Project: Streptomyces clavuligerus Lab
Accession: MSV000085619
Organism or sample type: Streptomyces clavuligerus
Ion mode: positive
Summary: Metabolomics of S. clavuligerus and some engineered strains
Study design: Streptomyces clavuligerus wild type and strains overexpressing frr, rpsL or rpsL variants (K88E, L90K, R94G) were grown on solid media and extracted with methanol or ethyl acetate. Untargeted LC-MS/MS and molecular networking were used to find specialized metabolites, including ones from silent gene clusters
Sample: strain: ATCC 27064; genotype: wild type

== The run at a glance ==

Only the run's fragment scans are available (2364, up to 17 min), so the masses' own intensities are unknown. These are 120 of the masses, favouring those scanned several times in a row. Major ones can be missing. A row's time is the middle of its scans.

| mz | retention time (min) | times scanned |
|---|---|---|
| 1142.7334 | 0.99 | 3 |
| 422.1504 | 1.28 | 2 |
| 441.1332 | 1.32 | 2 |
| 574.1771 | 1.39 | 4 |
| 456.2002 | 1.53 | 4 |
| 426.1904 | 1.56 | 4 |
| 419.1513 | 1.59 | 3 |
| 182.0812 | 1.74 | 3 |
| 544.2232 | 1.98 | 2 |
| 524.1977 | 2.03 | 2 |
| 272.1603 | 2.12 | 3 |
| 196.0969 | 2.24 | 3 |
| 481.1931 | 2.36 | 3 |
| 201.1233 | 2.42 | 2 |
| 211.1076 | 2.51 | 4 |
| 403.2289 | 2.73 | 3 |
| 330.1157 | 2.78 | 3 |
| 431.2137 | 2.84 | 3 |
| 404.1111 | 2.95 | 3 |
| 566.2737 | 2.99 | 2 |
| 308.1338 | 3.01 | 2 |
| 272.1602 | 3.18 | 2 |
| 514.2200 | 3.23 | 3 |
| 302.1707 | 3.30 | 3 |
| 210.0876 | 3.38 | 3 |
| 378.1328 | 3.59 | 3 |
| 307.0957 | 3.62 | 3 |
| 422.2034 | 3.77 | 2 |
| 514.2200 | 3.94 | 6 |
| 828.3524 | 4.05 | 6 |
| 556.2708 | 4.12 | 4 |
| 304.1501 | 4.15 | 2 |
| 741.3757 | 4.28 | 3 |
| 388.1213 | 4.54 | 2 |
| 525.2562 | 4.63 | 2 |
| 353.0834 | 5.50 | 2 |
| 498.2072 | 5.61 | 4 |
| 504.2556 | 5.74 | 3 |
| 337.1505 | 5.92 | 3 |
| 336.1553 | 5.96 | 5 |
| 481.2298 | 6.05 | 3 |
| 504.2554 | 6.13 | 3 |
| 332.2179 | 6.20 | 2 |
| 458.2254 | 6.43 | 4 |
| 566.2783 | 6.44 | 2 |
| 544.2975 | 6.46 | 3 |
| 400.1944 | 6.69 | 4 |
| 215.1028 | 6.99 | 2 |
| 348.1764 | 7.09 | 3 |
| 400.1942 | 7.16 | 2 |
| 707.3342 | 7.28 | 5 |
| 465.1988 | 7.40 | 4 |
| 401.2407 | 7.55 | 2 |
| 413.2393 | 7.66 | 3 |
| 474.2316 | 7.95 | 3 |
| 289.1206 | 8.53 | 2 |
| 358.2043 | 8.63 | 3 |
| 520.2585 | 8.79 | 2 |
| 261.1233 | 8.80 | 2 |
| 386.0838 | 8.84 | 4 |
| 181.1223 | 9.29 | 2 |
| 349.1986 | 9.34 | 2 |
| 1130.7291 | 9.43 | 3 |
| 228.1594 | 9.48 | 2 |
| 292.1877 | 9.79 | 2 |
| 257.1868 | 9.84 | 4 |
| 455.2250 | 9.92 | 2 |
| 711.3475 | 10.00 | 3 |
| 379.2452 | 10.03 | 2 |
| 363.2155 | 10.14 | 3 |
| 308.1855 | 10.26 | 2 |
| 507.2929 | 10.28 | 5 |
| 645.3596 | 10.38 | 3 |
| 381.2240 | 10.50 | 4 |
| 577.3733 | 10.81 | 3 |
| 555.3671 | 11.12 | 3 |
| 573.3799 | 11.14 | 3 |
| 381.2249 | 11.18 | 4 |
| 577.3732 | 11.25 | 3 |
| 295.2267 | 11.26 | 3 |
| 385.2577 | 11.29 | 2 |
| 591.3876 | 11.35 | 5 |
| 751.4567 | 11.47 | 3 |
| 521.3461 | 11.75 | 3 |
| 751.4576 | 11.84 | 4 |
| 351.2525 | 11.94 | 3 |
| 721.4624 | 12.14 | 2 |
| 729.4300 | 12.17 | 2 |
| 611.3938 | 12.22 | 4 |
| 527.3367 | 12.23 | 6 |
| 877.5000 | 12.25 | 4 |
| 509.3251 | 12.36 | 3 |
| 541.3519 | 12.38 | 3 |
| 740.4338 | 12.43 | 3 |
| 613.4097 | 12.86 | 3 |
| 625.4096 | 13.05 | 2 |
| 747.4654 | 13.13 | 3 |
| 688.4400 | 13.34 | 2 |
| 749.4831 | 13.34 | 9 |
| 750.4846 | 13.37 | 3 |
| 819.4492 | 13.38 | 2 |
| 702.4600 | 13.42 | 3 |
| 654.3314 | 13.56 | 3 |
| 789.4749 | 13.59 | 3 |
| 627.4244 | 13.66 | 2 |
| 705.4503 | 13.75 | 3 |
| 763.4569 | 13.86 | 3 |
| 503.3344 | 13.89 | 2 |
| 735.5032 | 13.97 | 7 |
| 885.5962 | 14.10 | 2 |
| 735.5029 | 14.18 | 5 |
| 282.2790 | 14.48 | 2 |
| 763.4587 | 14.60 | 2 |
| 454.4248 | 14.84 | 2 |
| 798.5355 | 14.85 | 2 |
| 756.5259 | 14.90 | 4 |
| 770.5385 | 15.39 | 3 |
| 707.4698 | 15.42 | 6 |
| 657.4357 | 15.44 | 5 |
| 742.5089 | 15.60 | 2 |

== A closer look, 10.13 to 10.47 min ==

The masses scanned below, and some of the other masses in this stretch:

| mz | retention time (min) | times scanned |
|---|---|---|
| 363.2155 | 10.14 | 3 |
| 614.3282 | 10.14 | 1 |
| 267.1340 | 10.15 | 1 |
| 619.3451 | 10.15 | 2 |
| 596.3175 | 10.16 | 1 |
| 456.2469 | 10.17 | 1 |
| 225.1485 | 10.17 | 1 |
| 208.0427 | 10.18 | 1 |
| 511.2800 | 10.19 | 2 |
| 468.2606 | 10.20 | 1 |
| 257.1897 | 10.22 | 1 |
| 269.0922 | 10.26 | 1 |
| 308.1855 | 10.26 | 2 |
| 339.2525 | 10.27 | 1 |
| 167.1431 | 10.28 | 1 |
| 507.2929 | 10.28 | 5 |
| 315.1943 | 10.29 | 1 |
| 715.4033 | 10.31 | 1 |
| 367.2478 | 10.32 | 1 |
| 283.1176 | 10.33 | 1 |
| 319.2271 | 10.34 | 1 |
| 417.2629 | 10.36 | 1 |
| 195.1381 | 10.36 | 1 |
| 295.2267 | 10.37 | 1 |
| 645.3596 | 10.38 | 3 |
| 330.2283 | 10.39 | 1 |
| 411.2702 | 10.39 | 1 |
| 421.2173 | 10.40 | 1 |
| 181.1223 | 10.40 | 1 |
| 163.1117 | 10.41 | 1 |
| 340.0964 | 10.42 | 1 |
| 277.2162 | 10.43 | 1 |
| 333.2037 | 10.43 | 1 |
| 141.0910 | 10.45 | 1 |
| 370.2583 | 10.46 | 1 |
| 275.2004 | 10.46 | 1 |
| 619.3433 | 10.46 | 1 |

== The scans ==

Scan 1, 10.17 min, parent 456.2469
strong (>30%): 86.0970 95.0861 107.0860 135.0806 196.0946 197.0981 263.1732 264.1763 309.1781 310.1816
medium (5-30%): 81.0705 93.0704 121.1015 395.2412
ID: By mass alone: 135.0806 C9H11O+, 121.1015 C9H13+, 107.0860 C8H11+, 95.0861 C7H11+, 93.0704 C7H9+, 86.0970 C5H12N+. Possible markers: 86.0970 (leucine or isoleucine immonium). No confident formula. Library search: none.

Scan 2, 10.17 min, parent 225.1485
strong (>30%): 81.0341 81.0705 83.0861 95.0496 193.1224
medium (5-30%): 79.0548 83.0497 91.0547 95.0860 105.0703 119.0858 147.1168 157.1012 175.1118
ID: C13H21O3+; most likely C13H20O3 as [M+H]+. No structure assigned.
Candidates for C13H20O3 [M+H]+, with the chance of each: methyl 8-(furan-2-yl)octanoate, COC(=O)CCCCCCCc1ccco1 (35%); not listed (65%)
Assigned peaks: 79.0548 C6H7+; 81.0341 C5H5O+; 81.0705 C6H9+; 83.0497 C5H7O+; 83.0861 C6H11+; 91.0547 C7H7+; 95.0496 C6H7O+; 95.0860 C7H11+; 105.0703 C8H9+; 119.0858 C9H11+; 147.1168 C11H15+ (C2H6O3 lost); 157.1012 C12H13+; 175.1118 C12H15O+; 193.1224 C12H17O2+ (CH4O lost)

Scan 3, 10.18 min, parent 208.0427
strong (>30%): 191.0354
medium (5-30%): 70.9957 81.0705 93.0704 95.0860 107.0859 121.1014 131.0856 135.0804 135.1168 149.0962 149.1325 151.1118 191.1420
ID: Ion formula probably C10H10NO2S+. This spectrum alone may not be enough to confirm it. Much of the strong signal is not assigned to this ion.

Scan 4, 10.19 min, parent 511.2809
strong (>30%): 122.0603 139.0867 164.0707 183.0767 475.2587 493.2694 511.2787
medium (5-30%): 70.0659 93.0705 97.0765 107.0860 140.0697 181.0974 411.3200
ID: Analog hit: a known compound | CC(=O)C1C(C)CC2C1C=CC1C3CC=CC(=O)NCCCc4[nH]c(O)c(c4O)C(=O)C=CC3CC12 | [M+H]+ | delta +18.0106 | +H2O. (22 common, 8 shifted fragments) That gives C29H39N2O6+. The scaffold is a hypothesis.
Assigned peaks: 70.0659 C4H8N+; 93.0705 C7H9+; 97.0765 C5H9N2+; 107.0860 C8H11+; 122.0603 C7H8NO+; 139.0867 C7H11N2O+; 164.0707 C9H10NO2+; 181.0974 C9H13N2O2+; 183.0767 C8H11N2O3+; 475.2587 C29H35N2O4+ (2 H2O lost); 493.2694 C29H37N2O5+ (H2O lost); 511.2787 precursor

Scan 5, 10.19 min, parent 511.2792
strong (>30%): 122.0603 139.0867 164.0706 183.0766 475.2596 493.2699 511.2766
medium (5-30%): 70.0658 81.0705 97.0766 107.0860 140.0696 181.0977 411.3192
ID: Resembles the [M+H]+ spectrum of a known compound (CC(=O)C1C(C)CC2C1C=CC1C3CC=CC(=O)NCCCc4[nH]c(O)c(c4O)C(=O)C=CC3CC12, m/z 493.2697); the precursor differs by +H2O. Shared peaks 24, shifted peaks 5. That gives C29H39N2O6+. The link is tentative.
Assigned peaks: 70.0658 C4H8N+; 97.0766 C5H9N2+; 107.0860 C8H11+; 122.0603 C7H8NO+; 139.0867 C7H11N2O+; 164.0706 C9H10NO2+; 181.0977 C9H13N2O2+; 183.0766 C8H11N2O3+; 475.2596 C29H35N2O4+ (2 H2O lost); 493.2699 C29H37N2O5+ (H2O lost); 511.2766 precursor

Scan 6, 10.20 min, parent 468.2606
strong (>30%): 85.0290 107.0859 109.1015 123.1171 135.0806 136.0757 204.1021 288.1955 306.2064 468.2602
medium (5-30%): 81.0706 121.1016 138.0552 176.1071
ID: By mass alone: 138.0552 C7H8NO2+, 136.0757 C8H10NO+, 135.0806 C9H11O+, 123.1171 C9H15+, 121.1016 C9H13+, 109.1015 C8H13+, 107.0859 C8H11+. Possible markers: 136.0757 (tyrosine immonium). No confident formula. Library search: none.

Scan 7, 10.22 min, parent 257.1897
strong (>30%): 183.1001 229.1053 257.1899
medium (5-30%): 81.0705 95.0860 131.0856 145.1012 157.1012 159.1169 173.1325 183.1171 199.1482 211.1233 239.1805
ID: Ion formula probably C18H25O+.
Candidates for C18H26O2 [M+H-H2O]+, with the chance of each: CC(=O)C=CC=C(C)C=CC1=C(C)C(O)CCC1(C)C (12%); not listed (88%)
Assigned peaks: 81.0705 C6H9+; 95.0860 C7H11+; 131.0856 C10H11+; 145.1012 C11H13+; 157.1012 C12H13+; 159.1169 C12H15+ (C6H10O lost); 173.1325 C13H17+ (C5H8O lost); 183.1171 C14H15+ (C4H10O lost); 199.1482 C15H19+ (C3H6O lost); 239.1805 C18H23+ (H2O lost); 257.1899 precursor

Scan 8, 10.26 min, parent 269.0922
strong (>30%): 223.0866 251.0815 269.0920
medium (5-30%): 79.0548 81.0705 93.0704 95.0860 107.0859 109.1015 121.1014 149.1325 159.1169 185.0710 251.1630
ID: C15H13N2O3+; most likely C15H12N2O3 as [M+H]+. No structure assigned.
Candidates for C15H12N2O3 [M+H]+, with the chance of each: 4-oxo-4-(9H-pyrido[3,4-b]indol-1-yl)butanoic acid, O=C(O)CCC(=O)c1nccc2c1[nH]c1ccccc12 (43%); 4-oxo-4-(9H-pyrido[2,3-b]indol-6-yl)butanoic acid, O=C(O)CCC(=O)c1ccc2[nH]c3ncccc3c2c1 (5%); not listed (52%)
Assigned peaks: 79.0548 C6H7+; 93.0704 C7H9+; 185.0710 C11H9N2O+ (C4H4O2 lost); 223.0866 C14H11N2O+ (CH2O2 lost); 251.0815 C15H11N2O2+ (H2O lost); 269.0920 precursor

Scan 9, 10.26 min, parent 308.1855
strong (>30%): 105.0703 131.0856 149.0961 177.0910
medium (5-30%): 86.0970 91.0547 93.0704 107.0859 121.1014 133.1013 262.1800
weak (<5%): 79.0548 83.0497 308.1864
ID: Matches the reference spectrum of C-7-methyl substituted CFA-Ile. Formula C17H25NO4, ion [M+H]+, structure C(NC(=O)C1=CC(C)CC2C(=O)CCC12)(C(=O)O)C(C)CC. No standard was run, so an isomer is possible.
Assigned peaks: 79.0548 C6H7+; 83.0497 C5H7O+; 86.0970 C5H12N+; 91.0547 C7H7+; 93.0704 C7H9+; 105.0703 C8H9+; 107.0859 C8H11+; 121.1014 C9H13+; 131.0856 C10H11+; 133.1013 C10H13+; 149.0961 C10H13O+; 177.0910 C11H13O2+; 262.1800 C16H24NO2+ (CH2O2 lost); 308.1864 precursor

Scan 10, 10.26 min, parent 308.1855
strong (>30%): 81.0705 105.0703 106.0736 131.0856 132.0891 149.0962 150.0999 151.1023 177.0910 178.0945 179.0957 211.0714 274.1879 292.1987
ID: Ion formula C17H26NO4+; adduct and structure open.

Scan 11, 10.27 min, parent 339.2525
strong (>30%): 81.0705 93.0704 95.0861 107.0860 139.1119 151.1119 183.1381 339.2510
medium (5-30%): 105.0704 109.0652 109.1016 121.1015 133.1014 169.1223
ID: By mass alone: 169.1223 C10H17O2+, 151.1119 C10H15O+, 139.1119 C9H15O+, 133.1014 C10H13+, 121.1015 C9H13+, 109.1016 C8H13+, 109.0652 C7H9O+, 107.0860 C8H11+, 105.0704 C8H9+, 95.0861 C7H11+, 93.0704 C7H9+. No confident formula. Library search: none.

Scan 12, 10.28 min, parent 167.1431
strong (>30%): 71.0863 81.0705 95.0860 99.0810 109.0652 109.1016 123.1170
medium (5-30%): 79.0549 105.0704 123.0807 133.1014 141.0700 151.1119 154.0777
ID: C11H19O+; most likely C11H18O as [M+H]+. No structure assigned.
Candidates for C11H18O [M+H]+, with the chance of each: 2-(4-methylcyclohex-3-en-1-yl)but-3-en-2-ol, C=CC(C)(O)C1CC=C(C)CC1 (10%); 3-[(1S)-4-methylcyclohex-3-en-1-yl]but-2-en-1-ol, CC1=CCC(C(C)=CCO)CC1 (4%); Nopol, CC1(C)C2CC=C(CCO)C1C2 (4%); not listed (82%)
Assigned peaks: 71.0863 C5H11+ (C6H8O lost); 79.0549 C6H7+ (C5H12O lost); 81.0705 C6H9+ (C5H10O lost); 95.0860 C7H11+ (C4H8O lost); 99.0810 C6H11O+ (C5H8 lost); 105.0704 C8H9+; 109.0652 C7H9O+ (C4H10 lost); 109.1016 C8H13+ (C3H6O lost); 123.0807 C8H11O+ (C3H8 lost); 123.1170 C9H15+ (C2H4O lost); 133.1014 C10H13+; 151.1119 C10H15O+ (CH4 lost)

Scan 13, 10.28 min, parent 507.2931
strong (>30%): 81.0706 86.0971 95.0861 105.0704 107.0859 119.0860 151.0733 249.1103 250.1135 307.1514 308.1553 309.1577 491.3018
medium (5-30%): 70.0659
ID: By mass alone: 119.0860 C9H11+, 107.0859 C8H11+, 105.0704 C8H9+, 95.0861 C7H11+. No confident formula. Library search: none.

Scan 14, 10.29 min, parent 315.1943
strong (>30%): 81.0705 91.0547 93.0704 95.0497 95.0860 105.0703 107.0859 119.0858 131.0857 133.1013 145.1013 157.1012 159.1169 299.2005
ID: By mass alone: 159.1169 C12H15+, 157.1012 C12H13+, 145.1013 C11H13+, 133.1013 C10H13+, 131.0857 C10H11+, 119.0858 C9H11+, 107.0859 C8H11+, 105.0703 C8H9+, 95.0860 C7H11+, 95.0497 C6H7O+, 93.0704 C7H9+, 91.0547 C7H7+. Possible markers: 91.0547 (benzyl or tropylium). No confident formula. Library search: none.

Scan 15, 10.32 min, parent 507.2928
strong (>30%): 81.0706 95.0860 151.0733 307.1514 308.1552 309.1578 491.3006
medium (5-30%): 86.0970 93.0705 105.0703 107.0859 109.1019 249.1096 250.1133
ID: By mass alone: 107.0859 C8H11+, 105.0703 C8H9+, 95.0860 C7H11+, 86.0970 C5H12N+. Possible markers: 86.0970 (leucine or isoleucine immonium). No confident formula. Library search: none.

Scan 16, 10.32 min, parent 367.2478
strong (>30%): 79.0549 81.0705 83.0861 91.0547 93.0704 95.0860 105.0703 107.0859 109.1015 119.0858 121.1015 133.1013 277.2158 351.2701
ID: By mass alone: 133.1013 C10H13+, 121.1015 C9H13+, 119.0858 C9H11+, 109.1015 C8H13+, 107.0859 C8H11+, 105.0703 C8H9+, 95.0860 C7H11+, 93.0704 C7H9+, 91.0547 C7H7+, 83.0861 C6H11+. Possible markers: 91.0547 (benzyl or tropylium). No confident formula. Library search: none.

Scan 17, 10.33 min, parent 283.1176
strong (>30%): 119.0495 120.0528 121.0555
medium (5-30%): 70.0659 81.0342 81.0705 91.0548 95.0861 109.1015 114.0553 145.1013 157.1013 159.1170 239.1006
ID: By mass alone: 145.1013 C11H13+, 114.0553 C5H8NO2+, 109.1015 C8H13+, 95.0861 C7H11+, 91.0548 C7H7+. No confident formula. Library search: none.

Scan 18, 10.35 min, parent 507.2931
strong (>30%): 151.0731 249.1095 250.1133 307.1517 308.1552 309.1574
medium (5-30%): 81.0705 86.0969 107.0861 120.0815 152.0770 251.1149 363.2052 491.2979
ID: By mass alone: 107.0861 C8H11+, 86.0969 C5H12N+. No confident formula. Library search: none.

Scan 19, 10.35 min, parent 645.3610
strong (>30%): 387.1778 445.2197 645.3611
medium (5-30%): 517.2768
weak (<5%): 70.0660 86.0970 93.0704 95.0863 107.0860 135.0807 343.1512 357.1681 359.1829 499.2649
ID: By mass alone: 135.0807 C9H11O+, 107.0860 C8H11+. No confident formula. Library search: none.

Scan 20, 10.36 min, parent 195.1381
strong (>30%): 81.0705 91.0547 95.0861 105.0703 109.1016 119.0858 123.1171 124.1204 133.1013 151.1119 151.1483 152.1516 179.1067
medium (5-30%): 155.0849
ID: Ion formula C12H19O2+; adduct and structure open.
Assigned peaks: 81.0705 C6H9+; 91.0547 C7H7+; 95.0861 C7H11+; 105.0703 C8H9+ (C4H10O2 lost); 109.1016 C8H13+ (C4H6O2 lost); 119.0858 C9H11+ (C3H8O2 lost); 123.1171 C9H15+ (C3H4O2 lost); 133.1013 C10H13+ (C2H6O2 lost); 151.1119 C10H15O+ (C2H4O lost); 151.1483 C11H19+ (CO2 lost); 179.1067 C11H15O2+ (CH4 lost)

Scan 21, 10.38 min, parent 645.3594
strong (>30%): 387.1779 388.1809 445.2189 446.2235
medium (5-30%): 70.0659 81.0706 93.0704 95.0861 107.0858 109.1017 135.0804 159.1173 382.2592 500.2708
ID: By mass alone: 159.1173 C12H15+, 135.0804 C9H11O+, 109.1017 C8H13+, 107.0858 C8H11+, 95.0861 C7H11+, 93.0704 C7H9+. No confident formula. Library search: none.

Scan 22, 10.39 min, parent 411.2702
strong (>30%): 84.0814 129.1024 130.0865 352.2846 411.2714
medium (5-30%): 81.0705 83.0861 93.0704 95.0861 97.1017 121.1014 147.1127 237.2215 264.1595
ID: By mass alone: 147.1127 C6H15N2O2+, 130.0865 C6H12NO2+, 129.1024 C6H13N2O+, 121.1014 C9H13+, 97.1017 C7H13+, 95.0861 C7H11+, 93.0704 C7H9+, 83.0861 C6H11+. No confident formula. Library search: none.

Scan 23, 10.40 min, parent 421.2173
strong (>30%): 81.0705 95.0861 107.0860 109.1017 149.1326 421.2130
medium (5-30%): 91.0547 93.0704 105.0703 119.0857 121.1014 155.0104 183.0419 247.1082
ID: By mass alone: 149.1326 C11H17+, 121.1014 C9H13+, 119.0857 C9H11+, 109.1017 C8H13+, 107.0860 C8H11+, 105.0703 C8H9+, 95.0861 C7H11+, 93.0704 C7H9+, 91.0547 C7H7+. Possible markers: 91.0547 (benzyl or tropylium). No confident formula. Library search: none.

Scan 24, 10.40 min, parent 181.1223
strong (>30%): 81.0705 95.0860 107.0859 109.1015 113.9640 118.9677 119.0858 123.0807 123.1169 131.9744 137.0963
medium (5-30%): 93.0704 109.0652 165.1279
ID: Ion formula C11H17O2+; adduct and structure open.
Assigned peaks: 81.0705 C6H9+; 93.0704 C7H9+ (C4H8O2 lost); 95.0860 C7H11+ (C4H6O2 lost); 107.0859 C8H11+ (C3H6O2 lost); 109.0652 C7H9O+ (C4H8O lost); 109.1015 C8H13+ (C3H4O2 lost); 119.0858 C9H11+ (C2H6O2 lost); 123.0807 C8H11O+ (C3H6O lost); 123.1169 C9H15+ (C2H2O2 lost); 137.0963 C9H13O+ (C2H4O lost)

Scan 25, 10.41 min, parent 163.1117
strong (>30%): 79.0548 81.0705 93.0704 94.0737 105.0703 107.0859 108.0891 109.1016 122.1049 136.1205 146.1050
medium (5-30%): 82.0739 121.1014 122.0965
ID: Losses from the precursor: C2H2O to 121.1014. By mass alone: 122.0965 C8H12N+, 121.1014 C9H13+, 109.1016 C8H13+, 107.0859 C8H11+, 105.0703 C8H9+, 93.0704 C7H9+. No confident formula. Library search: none.

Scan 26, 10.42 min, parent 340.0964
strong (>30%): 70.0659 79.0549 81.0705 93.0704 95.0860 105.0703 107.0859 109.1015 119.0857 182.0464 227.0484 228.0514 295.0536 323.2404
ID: By mass alone: 119.0857 C9H11+, 109.1015 C8H13+, 107.0859 C8H11+, 105.0703 C8H9+, 95.0860 C7H11+, 93.0704 C7H9+. No confident formula. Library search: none.

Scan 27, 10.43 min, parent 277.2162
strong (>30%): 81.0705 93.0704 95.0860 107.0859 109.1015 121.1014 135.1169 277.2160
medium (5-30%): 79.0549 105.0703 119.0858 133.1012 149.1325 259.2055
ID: Ion formula C18H29O2+; adduct and structure open.
Assigned peaks: 79.0549 C6H7+; 81.0705 C6H9+; 93.0704 C7H9+; 95.0860 C7H11+; 105.0703 C8H9+; 107.0859 C8H11+; 109.1015 C8H13+; 119.0858 C9H11+; 121.1014 C9H13+; 133.1012 C10H13+; 135.1169 C10H15+; 149.1325 C11H17+; 259.2055 C18H27O+ (H2O lost); 277.2160 precursor

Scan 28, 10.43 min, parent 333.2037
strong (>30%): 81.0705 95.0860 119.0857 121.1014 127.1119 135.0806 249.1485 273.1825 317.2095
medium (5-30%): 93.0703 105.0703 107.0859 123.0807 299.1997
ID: Ion formula C18H30NaO4+; adduct and structure open. This ion alone may not settle the call.
Assigned peaks: 81.0705 C6H9+; 93.0703 C7H9+; 95.0860 C7H11+; 105.0703 C8H9+; 107.0859 C8H11+; 119.0857 C9H11+; 121.1014 C9H13+; 123.0807 C8H11O+; 127.1119 C8H15O+; 135.0806 C9H11O+; 249.1485 C15H21O3+; 273.1825 C16H26NaO2+ (C2H4O2 lost)

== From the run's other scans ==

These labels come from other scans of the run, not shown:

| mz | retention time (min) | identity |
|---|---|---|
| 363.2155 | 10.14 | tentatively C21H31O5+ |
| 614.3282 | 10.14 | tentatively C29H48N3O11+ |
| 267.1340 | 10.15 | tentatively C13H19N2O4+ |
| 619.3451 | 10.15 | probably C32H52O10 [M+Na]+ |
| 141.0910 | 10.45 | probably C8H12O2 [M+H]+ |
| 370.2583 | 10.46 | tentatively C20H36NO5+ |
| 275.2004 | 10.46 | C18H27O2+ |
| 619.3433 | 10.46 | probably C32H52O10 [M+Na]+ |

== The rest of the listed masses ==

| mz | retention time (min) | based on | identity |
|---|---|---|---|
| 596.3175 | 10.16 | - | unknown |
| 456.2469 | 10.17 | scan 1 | unknown |
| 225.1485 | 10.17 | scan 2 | probably C13H20O3 [M+H]+ |
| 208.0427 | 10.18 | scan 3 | tentatively C10H10NO2S+ (the spectrum may be mixed) |
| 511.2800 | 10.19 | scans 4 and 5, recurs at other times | C29H39N2O6+ (perhaps background, or a peak's tail) |
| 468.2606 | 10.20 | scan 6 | unknown |
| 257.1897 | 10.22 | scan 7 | tentatively C18H25O+ |
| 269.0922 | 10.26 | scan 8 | probably C15H12N2O3 [M+H]+ |
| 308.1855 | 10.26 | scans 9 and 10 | putatively C-7-methyl substituted CFA-Ile or an isomer, C17H25NO4 [M+H]+ |
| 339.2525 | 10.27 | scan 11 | unknown |
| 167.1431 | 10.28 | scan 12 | probably C11H18O [M+H]+ |
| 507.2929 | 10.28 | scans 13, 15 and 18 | unknown |
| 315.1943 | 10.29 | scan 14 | unknown |
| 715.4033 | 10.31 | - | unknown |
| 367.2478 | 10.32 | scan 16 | unknown |
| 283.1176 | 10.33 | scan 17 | unknown |
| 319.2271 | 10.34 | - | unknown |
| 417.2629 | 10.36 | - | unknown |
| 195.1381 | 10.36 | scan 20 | C12H19O2+ |
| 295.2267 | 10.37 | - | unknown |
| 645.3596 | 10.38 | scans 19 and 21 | unknown |
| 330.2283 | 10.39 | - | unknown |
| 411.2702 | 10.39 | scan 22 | unknown |
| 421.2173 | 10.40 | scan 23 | unknown |
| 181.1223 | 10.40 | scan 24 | C11H17O2+ |
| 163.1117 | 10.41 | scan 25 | unknown |
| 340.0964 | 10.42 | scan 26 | unknown |
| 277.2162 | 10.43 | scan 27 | C18H29O2+ |
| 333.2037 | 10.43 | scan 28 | probably C18H30NaO4+ |